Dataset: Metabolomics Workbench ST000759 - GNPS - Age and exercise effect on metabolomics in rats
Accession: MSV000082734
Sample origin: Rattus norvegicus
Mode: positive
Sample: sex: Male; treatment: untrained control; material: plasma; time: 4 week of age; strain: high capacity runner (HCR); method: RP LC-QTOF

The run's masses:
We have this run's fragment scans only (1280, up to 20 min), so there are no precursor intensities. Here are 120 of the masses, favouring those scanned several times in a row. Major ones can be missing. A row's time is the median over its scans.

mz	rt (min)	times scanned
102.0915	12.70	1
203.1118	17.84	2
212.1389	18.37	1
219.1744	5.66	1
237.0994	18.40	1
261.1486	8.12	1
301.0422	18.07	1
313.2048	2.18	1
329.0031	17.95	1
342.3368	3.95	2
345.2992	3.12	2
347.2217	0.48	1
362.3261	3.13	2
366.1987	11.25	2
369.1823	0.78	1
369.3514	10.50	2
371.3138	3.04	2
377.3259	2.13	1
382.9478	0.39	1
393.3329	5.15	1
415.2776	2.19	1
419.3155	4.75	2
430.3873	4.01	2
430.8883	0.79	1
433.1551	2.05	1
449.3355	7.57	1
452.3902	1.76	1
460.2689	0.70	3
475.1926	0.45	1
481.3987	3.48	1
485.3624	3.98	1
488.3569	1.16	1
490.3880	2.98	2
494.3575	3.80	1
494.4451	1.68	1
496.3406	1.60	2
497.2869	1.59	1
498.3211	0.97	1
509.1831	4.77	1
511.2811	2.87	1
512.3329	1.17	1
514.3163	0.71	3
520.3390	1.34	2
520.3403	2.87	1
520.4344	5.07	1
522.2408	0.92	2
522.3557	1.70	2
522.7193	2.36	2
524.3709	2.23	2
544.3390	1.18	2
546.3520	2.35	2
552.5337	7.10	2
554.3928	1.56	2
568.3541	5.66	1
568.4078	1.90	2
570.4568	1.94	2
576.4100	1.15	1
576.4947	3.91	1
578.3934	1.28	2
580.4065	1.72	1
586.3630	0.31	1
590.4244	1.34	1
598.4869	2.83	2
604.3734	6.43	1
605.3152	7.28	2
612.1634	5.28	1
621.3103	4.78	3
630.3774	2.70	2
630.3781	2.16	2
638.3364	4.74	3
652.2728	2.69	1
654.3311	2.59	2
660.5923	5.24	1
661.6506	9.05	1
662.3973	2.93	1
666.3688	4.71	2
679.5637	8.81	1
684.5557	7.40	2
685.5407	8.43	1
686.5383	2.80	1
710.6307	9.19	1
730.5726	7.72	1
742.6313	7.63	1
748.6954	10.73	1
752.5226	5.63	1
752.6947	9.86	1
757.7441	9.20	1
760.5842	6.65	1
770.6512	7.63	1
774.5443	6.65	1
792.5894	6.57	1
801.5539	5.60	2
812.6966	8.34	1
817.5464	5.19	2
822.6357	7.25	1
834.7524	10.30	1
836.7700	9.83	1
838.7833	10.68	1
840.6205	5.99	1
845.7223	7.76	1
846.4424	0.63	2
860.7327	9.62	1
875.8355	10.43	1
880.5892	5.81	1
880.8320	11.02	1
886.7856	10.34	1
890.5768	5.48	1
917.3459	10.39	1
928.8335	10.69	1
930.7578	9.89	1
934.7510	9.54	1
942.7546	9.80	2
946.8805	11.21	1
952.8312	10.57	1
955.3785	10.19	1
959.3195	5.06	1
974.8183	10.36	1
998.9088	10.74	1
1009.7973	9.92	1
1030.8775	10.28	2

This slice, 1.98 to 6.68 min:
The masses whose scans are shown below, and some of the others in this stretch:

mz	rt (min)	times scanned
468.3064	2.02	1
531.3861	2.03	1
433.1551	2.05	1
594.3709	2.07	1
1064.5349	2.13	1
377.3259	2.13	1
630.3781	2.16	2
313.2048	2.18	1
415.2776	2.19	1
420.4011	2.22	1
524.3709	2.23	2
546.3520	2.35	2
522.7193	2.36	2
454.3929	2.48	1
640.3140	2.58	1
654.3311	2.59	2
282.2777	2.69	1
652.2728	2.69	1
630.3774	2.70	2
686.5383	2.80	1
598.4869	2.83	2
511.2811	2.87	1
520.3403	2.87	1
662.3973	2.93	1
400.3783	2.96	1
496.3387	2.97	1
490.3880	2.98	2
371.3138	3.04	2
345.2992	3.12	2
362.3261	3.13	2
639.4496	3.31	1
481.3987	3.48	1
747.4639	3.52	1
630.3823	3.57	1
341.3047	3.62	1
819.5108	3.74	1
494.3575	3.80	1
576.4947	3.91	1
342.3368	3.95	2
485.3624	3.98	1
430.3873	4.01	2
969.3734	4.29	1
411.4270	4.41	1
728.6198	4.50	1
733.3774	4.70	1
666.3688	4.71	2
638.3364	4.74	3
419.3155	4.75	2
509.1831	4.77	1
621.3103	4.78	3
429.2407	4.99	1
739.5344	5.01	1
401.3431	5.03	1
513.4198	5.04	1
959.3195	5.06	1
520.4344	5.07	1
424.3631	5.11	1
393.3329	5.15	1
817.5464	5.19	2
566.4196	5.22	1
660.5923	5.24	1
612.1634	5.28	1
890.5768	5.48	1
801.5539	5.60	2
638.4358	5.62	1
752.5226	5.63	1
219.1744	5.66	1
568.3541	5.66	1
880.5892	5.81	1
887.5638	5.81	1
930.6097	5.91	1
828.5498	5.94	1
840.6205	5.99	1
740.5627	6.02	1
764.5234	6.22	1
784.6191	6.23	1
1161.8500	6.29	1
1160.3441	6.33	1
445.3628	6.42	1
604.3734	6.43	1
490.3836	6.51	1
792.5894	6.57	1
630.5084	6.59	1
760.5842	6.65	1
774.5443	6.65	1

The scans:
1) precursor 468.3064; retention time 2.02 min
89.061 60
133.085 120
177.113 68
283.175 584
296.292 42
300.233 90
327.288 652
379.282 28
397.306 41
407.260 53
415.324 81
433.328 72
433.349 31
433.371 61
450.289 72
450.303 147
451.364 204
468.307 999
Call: LPE 17:0, C22H46NO7P, [M+H]+; lysophosphatidylethanolamine by its class-specific fragments.
Peak formulas, by exact mass: 89.061 C4H9O2+; 133.085 C6H13O3+; 177.113 C8H17O4+; 300.233 C20H30NO+; 327.288 C20H39O3+ (C2H8NO4P lost); 397.306 C20H46O5P+ (C2HNO2 lost); 468.307 precursor

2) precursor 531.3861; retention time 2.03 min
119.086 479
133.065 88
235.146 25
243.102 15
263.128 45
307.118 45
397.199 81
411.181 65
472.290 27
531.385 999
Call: Ion C27H56NaO8+, likely [M+Na]+ of C27H56O8; structure open. Likely class: Organooxygen compounds. This ion alone may not settle the call.
Peak formulas, by exact mass: 119.086 C9H11+; 133.065 C9H9O+; 531.385 precursor

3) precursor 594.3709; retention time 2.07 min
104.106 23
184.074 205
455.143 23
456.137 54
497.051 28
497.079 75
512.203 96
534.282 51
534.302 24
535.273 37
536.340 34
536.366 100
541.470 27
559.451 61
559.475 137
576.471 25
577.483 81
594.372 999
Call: Unknown.

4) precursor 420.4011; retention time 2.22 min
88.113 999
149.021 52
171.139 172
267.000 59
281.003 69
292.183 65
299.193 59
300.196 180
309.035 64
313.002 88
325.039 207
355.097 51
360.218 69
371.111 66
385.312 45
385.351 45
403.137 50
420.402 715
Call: Small ions: 171.139 C10H19O2+, 88.113 C5H14N+.

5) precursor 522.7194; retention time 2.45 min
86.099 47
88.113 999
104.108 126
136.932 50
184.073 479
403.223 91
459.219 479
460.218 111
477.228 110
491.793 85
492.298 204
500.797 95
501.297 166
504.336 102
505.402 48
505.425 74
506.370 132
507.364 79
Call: Small ions: 104.108 C5H14NO+, 88.113 C5H14N+.

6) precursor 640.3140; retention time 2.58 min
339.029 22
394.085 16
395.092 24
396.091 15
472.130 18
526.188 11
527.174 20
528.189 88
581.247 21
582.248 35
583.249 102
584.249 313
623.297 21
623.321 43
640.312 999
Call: Best formula C34H38FN9O3 as [M+H]+; not identified further.
Peak formulas, by exact mass: 396.091 C22H11FN5O2+; 472.130 C22H15FN9O3+ (C12H24 lost); 528.189 C26H23FN9O3+ (C8H16 lost); 582.248 C31H31FN8O3+•; 583.249 C30H30FN9O3+•; 584.249 C30H31FN9O3+ (C4H8 lost); 640.312 precursor

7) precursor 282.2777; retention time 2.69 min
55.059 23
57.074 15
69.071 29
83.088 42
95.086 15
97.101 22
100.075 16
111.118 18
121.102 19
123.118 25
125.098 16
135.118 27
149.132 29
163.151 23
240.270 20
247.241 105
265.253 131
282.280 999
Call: [M+H]+ of FA 18:1 amide, C18H35NO.
Peak formulas, by exact mass: 69.071 C5H9+; 95.086 C7H11+ (C11H25NO lost); 97.101 C7H13+ (C11H23NO lost); 100.075 C5H10NO+ (C13H26 lost); 111.118 C8H15+ (C10H21NO lost); 121.102 C9H13+; 149.132 C11H17+; 240.270 C16H34N+ (C2H2O lost); 247.241 C18H31+ (H2O + NH3 lost); 265.253 C18H33O+ (NH3 lost); 282.280 precursor

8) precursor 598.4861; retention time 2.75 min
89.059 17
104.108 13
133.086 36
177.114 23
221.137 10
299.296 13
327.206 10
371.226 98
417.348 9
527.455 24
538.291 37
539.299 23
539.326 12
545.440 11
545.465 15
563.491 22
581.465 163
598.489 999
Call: Ion C31H68NO9+, likely [M+NH4]+ of C31H64O9; structure open. Likely class: Organooxygen compounds.
Possible structures for C31H64O9 [M+NH4]+ (probability): CCCCCCCCCCCCCCCOCCOCCOCCOCCOCCOCCOCCOCCO (49%); CC(C)CCCC(C)CCCC(C)CCOCCOCCOCCOCCOCCOCCOCCOCCO (5%); something else (46%)
Peak formulas, by exact mass: 299.296 C19H39O2+; 371.226 C16H35O9+; 545.440 C31H61O7+ (2 H2O + NH3 lost); 581.465 C31H65O9+ (NH3 lost); 598.489 precursor

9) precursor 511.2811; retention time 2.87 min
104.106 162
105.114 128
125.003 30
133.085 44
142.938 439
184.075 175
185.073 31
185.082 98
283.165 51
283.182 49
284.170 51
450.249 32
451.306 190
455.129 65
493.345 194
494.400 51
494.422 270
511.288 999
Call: Small ions: 105.114 C3H13N4+, 104.106 C5H14NO+. Commonly read as 104.106 (choline), though other structures fit.

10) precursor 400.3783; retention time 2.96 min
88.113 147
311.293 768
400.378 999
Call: The ion is C24H50NO3+.
Possible structures (probability): 2-hydroxyethyl-dimethyl-(2-octadecanoyloxyethyl)azanium, CCCCCCCCCCCCCCCCCC(=O)OCC[N+](C)(C)CCO as [M]+ (15%); 6-hydroxyhexyl (Z)-octadec-9-enoate, CCCCCCCCC=CCCCCCCCC(=O)OCCCCCCO as [M+NH4]+ (7%); something else (78%)
Peak formulas, by exact mass: 88.113 C5H14N+; 311.293 C20H39O2+ (C4H11NO lost); 400.378 precursor

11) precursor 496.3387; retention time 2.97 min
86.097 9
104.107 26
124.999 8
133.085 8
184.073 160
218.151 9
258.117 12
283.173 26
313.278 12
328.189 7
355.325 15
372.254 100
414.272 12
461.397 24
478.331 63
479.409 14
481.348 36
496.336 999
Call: The ion is C24H51NO7P+. Likely class: Glycerophospholipids.
Peak formulas, by exact mass: 86.097 C5H12N+; 104.107 C5H14NO+; 124.999 C2H6O4P+; 184.073 C5H15NO4P+; 328.189 C13H31NO6P+ (C11H20O lost); 478.331 C24H49NO6P+ (H2O lost); 496.336 precursor

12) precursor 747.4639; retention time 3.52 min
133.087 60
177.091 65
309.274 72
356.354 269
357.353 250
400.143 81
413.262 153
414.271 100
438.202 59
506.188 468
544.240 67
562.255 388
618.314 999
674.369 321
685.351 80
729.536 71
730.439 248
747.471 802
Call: Tentative formulas, best first: C37H68ClN4O9+, score 0.09. Mass differences fit NH3 to 730.439. Small ions: 133.087 C6H13O3+.

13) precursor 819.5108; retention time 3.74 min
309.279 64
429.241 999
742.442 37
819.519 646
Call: Tentative composition C44H77NaO10P+. This ion alone may not settle the call.
Peak formulas, by exact mass: 309.279 C20H37O2+; 819.519 precursor

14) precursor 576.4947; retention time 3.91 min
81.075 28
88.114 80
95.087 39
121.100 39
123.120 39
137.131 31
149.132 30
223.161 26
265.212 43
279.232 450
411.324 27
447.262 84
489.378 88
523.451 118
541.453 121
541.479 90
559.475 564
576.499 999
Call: Tentative formulas, best first: C36H66NO4+, score 0.13. Small ions: 149.132 C11H17+.

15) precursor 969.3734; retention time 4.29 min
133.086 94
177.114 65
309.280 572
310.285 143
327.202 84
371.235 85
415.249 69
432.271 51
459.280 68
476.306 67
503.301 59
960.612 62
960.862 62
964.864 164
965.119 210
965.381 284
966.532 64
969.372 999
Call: Small ions: 133.086 C6H13O3+. Commonly read as 133.086 (polyethylene glycol unit), though other structures fit.

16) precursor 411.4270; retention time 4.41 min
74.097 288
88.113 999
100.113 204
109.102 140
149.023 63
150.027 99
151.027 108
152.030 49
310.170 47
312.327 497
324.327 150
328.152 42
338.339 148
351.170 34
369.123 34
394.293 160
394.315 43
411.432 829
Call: The ion is C26H55N2O+.
Peak formulas, by exact mass: 74.097 C4H12N+; 88.113 C5H14N+; 100.113 C6H14N+; 109.102 C8H13+; 312.327 C20H42NO+ (C6H13N lost); 324.327 C21H42NO+ (C5H13N lost); 411.432 precursor

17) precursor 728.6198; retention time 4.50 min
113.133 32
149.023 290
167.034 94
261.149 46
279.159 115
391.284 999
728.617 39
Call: Tentative formulas, best first: C46H82NO5+, score 0.48.

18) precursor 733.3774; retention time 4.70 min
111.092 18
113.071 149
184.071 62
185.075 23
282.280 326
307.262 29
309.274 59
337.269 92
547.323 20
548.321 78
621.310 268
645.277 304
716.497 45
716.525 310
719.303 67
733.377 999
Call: Small ions: 113.071 C5H9N2O+, 111.092 C6H11N2+.

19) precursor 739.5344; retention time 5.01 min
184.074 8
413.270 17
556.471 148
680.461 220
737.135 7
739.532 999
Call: Ion C39H77N2NaO7P+, likely [M+Na]+ of C39H77N2O7P; structure open. Likely class: Sphingolipids.
Peak formulas, by exact mass: 680.461 C36H68NNaO7P+ (C3H9N lost); 739.532 precursor

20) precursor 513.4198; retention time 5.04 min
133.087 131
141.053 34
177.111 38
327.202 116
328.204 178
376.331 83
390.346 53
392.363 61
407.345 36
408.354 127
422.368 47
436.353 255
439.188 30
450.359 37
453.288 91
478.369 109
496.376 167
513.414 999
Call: No annotation.

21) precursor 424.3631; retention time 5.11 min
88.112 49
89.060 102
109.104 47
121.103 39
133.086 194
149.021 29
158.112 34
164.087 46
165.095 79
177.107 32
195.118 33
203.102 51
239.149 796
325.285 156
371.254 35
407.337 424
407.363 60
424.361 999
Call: Tentatively Laureth-5, CCCCCCCCCCCCOCCOCCOCCOCCOCCO or a related isomer (C22H46O6, [M+NH4]+). This scan alone may not settle the call.
Peak formulas, by exact mass: 239.149 C10H23O6+ (C12H27N lost); 407.337 C22H47O6+ (NH3 lost); 424.361 precursor

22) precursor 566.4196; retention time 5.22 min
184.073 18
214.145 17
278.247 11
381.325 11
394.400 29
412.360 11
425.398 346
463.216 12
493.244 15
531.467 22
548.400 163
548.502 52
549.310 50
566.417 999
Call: The ion is best explained as C29H61NO7P+.
Peak formulas, by exact mass: 184.073 C5H15NO4P+; 214.145 C11H20NO3+; 425.398 C27H53O3+ (C2H8NO4P lost); 566.417 precursor

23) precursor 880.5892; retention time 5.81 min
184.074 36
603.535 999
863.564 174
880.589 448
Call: Ion C45H87NO13P+, likely [M+NH4]+ of C45H83O13P; structure open. Likely class: Glycerophospholipids.
Peak formulas, by exact mass: 603.535 C39H71O4+; 863.564 C45H84O13P+ (NH3 lost); 880.589 precursor

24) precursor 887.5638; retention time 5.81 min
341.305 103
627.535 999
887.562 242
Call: Ion C47H84O13P+, likely [M+H]+ of C47H83O13P; structure open. Likely class: Glycerophospholipids.
Peak formulas, by exact mass: 341.305 C21H41O3+; 627.535 C41H71O4+; 887.562 precursor

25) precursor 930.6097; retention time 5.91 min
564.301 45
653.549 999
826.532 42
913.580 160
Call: Lipid: PI 40:5 (C49H85O13P, [M+NH4]+).
Peak formulas, by exact mass: 913.580 C49H86O13P+ (NH3 lost)

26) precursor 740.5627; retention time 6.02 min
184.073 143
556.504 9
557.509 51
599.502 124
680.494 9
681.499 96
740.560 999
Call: Level 3: PC O-34:4 | C42H78NO7P | [M+H]+.
Peak formulas, by exact mass: 184.073 C5H15NO4P+; 599.502 C39H67O4+; 740.560 precursor

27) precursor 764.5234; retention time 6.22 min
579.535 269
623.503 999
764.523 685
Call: The ion is C43H75NO8P+. Likely class: Glycerophospholipids.
Peak formulas, by exact mass: 579.535 C37H71O4+ (C6H4NO4P lost); 623.503 C41H67O4+ (C2H8NO4P lost); 764.523 precursor

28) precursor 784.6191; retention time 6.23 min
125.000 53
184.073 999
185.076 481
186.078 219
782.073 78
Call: The ion is C45H87NO7P+. Likely class: Glycerophospholipids. This scan alone may not settle the call.
Peak formulas, by exact mass: 125.000 C2H6O4P+; 184.073 C5H15NO4P+

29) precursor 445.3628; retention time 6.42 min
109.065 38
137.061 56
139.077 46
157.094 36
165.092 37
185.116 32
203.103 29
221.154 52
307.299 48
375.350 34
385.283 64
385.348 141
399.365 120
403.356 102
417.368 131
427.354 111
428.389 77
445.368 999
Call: Mass differences fit H2O to 427.354, CO to 417.368.

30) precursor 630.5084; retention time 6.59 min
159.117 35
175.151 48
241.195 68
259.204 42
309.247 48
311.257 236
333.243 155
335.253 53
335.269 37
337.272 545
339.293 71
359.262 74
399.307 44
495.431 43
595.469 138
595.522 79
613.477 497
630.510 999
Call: DG 36:6, C39H64O5, [M+NH4]+; diacylglycerol by its class-specific fragments. Only the total of carbons and double bonds is known.
Peak formulas, by exact mass: 159.117 C12H15+; 241.195 C18H25+; 311.257 C19H35O3+; 333.243 C21H33O3+; 337.272 C21H37O3+; 339.293 C24H37N+•; 595.469 C39H63O4+ (H2O + NH3 lost); 630.510 precursor

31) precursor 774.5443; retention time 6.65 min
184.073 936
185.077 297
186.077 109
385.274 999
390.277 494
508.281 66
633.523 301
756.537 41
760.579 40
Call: The ion is C45H77NO7P+. Likely class: Glycerophospholipids.
Peak formulas, by exact mass: 184.073 C5H15NO4P+; 508.281 C27H43NO6P+; 633.523 C43H69O3+ (C2H8NO4P lost); 756.537 C45H75NO6P+ (H2O lost)

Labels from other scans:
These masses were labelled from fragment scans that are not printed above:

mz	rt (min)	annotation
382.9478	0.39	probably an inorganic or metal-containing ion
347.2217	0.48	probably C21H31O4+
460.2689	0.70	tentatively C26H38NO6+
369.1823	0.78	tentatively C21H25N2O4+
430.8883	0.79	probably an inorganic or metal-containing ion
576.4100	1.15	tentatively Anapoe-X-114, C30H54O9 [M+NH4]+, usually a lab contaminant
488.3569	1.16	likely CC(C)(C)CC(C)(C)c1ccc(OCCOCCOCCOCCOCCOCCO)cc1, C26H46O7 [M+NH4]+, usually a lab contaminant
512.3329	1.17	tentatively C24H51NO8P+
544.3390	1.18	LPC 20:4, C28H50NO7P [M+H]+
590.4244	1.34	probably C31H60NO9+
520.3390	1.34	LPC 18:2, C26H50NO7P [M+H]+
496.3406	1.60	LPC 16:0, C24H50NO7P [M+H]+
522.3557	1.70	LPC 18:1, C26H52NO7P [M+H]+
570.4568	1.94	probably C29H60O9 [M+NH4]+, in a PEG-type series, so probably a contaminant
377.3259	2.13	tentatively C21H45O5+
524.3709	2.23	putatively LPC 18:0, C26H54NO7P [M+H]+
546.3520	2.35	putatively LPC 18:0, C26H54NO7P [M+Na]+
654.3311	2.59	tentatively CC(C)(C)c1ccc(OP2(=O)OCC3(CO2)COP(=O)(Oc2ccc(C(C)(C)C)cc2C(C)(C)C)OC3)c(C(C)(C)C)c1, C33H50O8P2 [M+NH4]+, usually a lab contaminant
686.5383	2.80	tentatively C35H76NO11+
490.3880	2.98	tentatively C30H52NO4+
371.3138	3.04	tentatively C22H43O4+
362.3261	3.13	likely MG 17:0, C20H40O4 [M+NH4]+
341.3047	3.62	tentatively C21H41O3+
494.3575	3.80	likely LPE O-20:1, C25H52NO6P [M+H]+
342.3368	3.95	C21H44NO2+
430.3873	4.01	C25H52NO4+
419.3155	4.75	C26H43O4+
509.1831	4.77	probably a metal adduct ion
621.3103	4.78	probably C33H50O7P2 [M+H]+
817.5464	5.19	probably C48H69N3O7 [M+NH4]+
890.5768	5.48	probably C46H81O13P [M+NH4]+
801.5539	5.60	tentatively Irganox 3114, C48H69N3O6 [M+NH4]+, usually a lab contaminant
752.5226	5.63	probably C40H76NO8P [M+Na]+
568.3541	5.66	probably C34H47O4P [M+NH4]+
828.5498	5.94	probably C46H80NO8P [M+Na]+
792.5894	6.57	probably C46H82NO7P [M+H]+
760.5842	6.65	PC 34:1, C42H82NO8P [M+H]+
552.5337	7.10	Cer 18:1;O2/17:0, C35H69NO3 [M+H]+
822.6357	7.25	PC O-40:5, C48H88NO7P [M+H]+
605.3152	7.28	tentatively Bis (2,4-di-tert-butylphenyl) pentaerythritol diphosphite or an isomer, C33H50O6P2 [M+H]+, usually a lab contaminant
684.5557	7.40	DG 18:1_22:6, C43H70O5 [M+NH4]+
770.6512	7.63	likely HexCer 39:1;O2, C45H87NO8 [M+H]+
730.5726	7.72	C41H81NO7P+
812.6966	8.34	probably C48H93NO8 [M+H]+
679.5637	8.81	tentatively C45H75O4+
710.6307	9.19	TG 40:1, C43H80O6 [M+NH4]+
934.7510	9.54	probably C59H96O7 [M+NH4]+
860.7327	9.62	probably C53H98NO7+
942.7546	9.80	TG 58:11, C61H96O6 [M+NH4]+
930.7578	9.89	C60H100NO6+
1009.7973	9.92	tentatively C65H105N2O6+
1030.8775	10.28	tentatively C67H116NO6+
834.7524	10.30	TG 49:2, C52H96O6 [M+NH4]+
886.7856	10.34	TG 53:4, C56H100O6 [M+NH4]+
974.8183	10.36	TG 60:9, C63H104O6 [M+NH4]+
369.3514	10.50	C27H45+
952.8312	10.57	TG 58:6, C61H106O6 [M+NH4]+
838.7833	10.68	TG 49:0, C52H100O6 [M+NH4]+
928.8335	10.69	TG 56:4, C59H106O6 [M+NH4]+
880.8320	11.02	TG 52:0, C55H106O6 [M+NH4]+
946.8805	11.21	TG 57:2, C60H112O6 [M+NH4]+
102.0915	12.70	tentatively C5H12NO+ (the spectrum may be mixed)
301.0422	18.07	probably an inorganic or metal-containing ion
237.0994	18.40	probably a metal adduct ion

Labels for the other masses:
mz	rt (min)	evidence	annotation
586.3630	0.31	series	likely an ethoxylated polymer, one of a series 44.026 Da apart in neutral mass
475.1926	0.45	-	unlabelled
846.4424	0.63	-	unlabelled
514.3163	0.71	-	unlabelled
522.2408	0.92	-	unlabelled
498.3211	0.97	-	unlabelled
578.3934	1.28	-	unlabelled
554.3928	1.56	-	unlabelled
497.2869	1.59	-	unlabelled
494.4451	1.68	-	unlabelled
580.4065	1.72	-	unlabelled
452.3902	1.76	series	likely an ethoxylated polymer, one of a series 44.026 Da apart in neutral mass
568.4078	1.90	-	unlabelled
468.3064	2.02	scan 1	LPE 17:0, C22H46NO7P [M+H]+
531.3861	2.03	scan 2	probably C27H56O8 [M+Na]+
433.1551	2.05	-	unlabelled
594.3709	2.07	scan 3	unlabelled
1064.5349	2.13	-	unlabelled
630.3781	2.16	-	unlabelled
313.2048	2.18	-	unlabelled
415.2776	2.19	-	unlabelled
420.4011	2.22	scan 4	unlabelled
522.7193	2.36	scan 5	unlabelled
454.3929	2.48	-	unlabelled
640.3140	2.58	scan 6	probably C34H38FN9O3 [M+H]+
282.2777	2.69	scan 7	FA 18:1 amide, C18H35NO [M+H]+, usually a lab contaminant
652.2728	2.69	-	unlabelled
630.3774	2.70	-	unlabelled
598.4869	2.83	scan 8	probably C31H64O9 [M+NH4]+
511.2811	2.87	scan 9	unlabelled
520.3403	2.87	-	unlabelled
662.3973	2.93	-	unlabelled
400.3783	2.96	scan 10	C24H50NO3+
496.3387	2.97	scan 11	C24H51NO7P+
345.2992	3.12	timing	probably [M+H]+ of the molecule that gives 362.3261 (likely MG 17:0)
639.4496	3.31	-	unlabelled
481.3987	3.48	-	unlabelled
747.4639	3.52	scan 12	unlabelled
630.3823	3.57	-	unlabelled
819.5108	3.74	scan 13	tentatively C44H77NaO10P+
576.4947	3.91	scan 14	unlabelled
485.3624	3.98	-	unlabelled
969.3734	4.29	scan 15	unlabelled
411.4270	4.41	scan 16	C26H55N2O+
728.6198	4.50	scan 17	unlabelled
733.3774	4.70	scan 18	unlabelled
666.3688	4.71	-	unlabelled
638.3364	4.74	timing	probably [M+NH4]+ of the molecule that gives 621.3103 (C33H50O7P2)
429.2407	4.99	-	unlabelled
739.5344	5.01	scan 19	probably C39H77N2O7P [M+Na]+
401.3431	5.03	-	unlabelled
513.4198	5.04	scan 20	unlabelled
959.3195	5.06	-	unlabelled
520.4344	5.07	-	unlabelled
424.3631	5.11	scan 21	tentatively Laureth-5 or an isomer, C22H46O6 [M+NH4]+, usually a lab contaminant
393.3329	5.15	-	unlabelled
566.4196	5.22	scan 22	C29H61NO7P+
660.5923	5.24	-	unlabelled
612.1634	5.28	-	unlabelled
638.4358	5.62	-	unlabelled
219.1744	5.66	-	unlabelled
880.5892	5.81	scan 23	probably C45H83O13P [M+NH4]+
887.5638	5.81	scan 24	probably C47H83O13P [M+H]+
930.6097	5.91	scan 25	PI 40:5, C49H85O13P [M+NH4]+
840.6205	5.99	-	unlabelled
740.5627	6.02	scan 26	PC O-34:4, C42H78NO7P [M+H]+
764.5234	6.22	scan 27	C43H75NO8P+
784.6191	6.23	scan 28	probably C45H87NO7P+
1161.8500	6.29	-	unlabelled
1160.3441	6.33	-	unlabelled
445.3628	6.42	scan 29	unlabelled
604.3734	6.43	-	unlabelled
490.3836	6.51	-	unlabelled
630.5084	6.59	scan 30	DG 36:6, C39H64O5 [M+NH4]+
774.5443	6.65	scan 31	C45H77NO7P+
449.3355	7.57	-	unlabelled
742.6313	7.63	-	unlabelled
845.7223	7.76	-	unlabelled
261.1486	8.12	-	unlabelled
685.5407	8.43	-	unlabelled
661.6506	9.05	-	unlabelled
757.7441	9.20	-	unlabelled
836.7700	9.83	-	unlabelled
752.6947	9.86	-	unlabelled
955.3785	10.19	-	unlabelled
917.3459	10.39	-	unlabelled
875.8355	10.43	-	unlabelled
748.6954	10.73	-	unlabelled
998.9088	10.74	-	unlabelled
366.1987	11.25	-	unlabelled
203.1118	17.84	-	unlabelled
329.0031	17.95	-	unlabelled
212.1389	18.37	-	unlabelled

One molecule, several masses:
- At 3.13 min, 2 masses probably come from one molecule, likely MG 17:0 (C20H40O4): 362.3261 [M+NH4]+ and 345.2992 [M+H]+.
- At 4.78 min, 2 masses probably come from one molecule, C33H50O7P2: 621.3103 [M+H]+ and 638.3364 [M+NH4]+.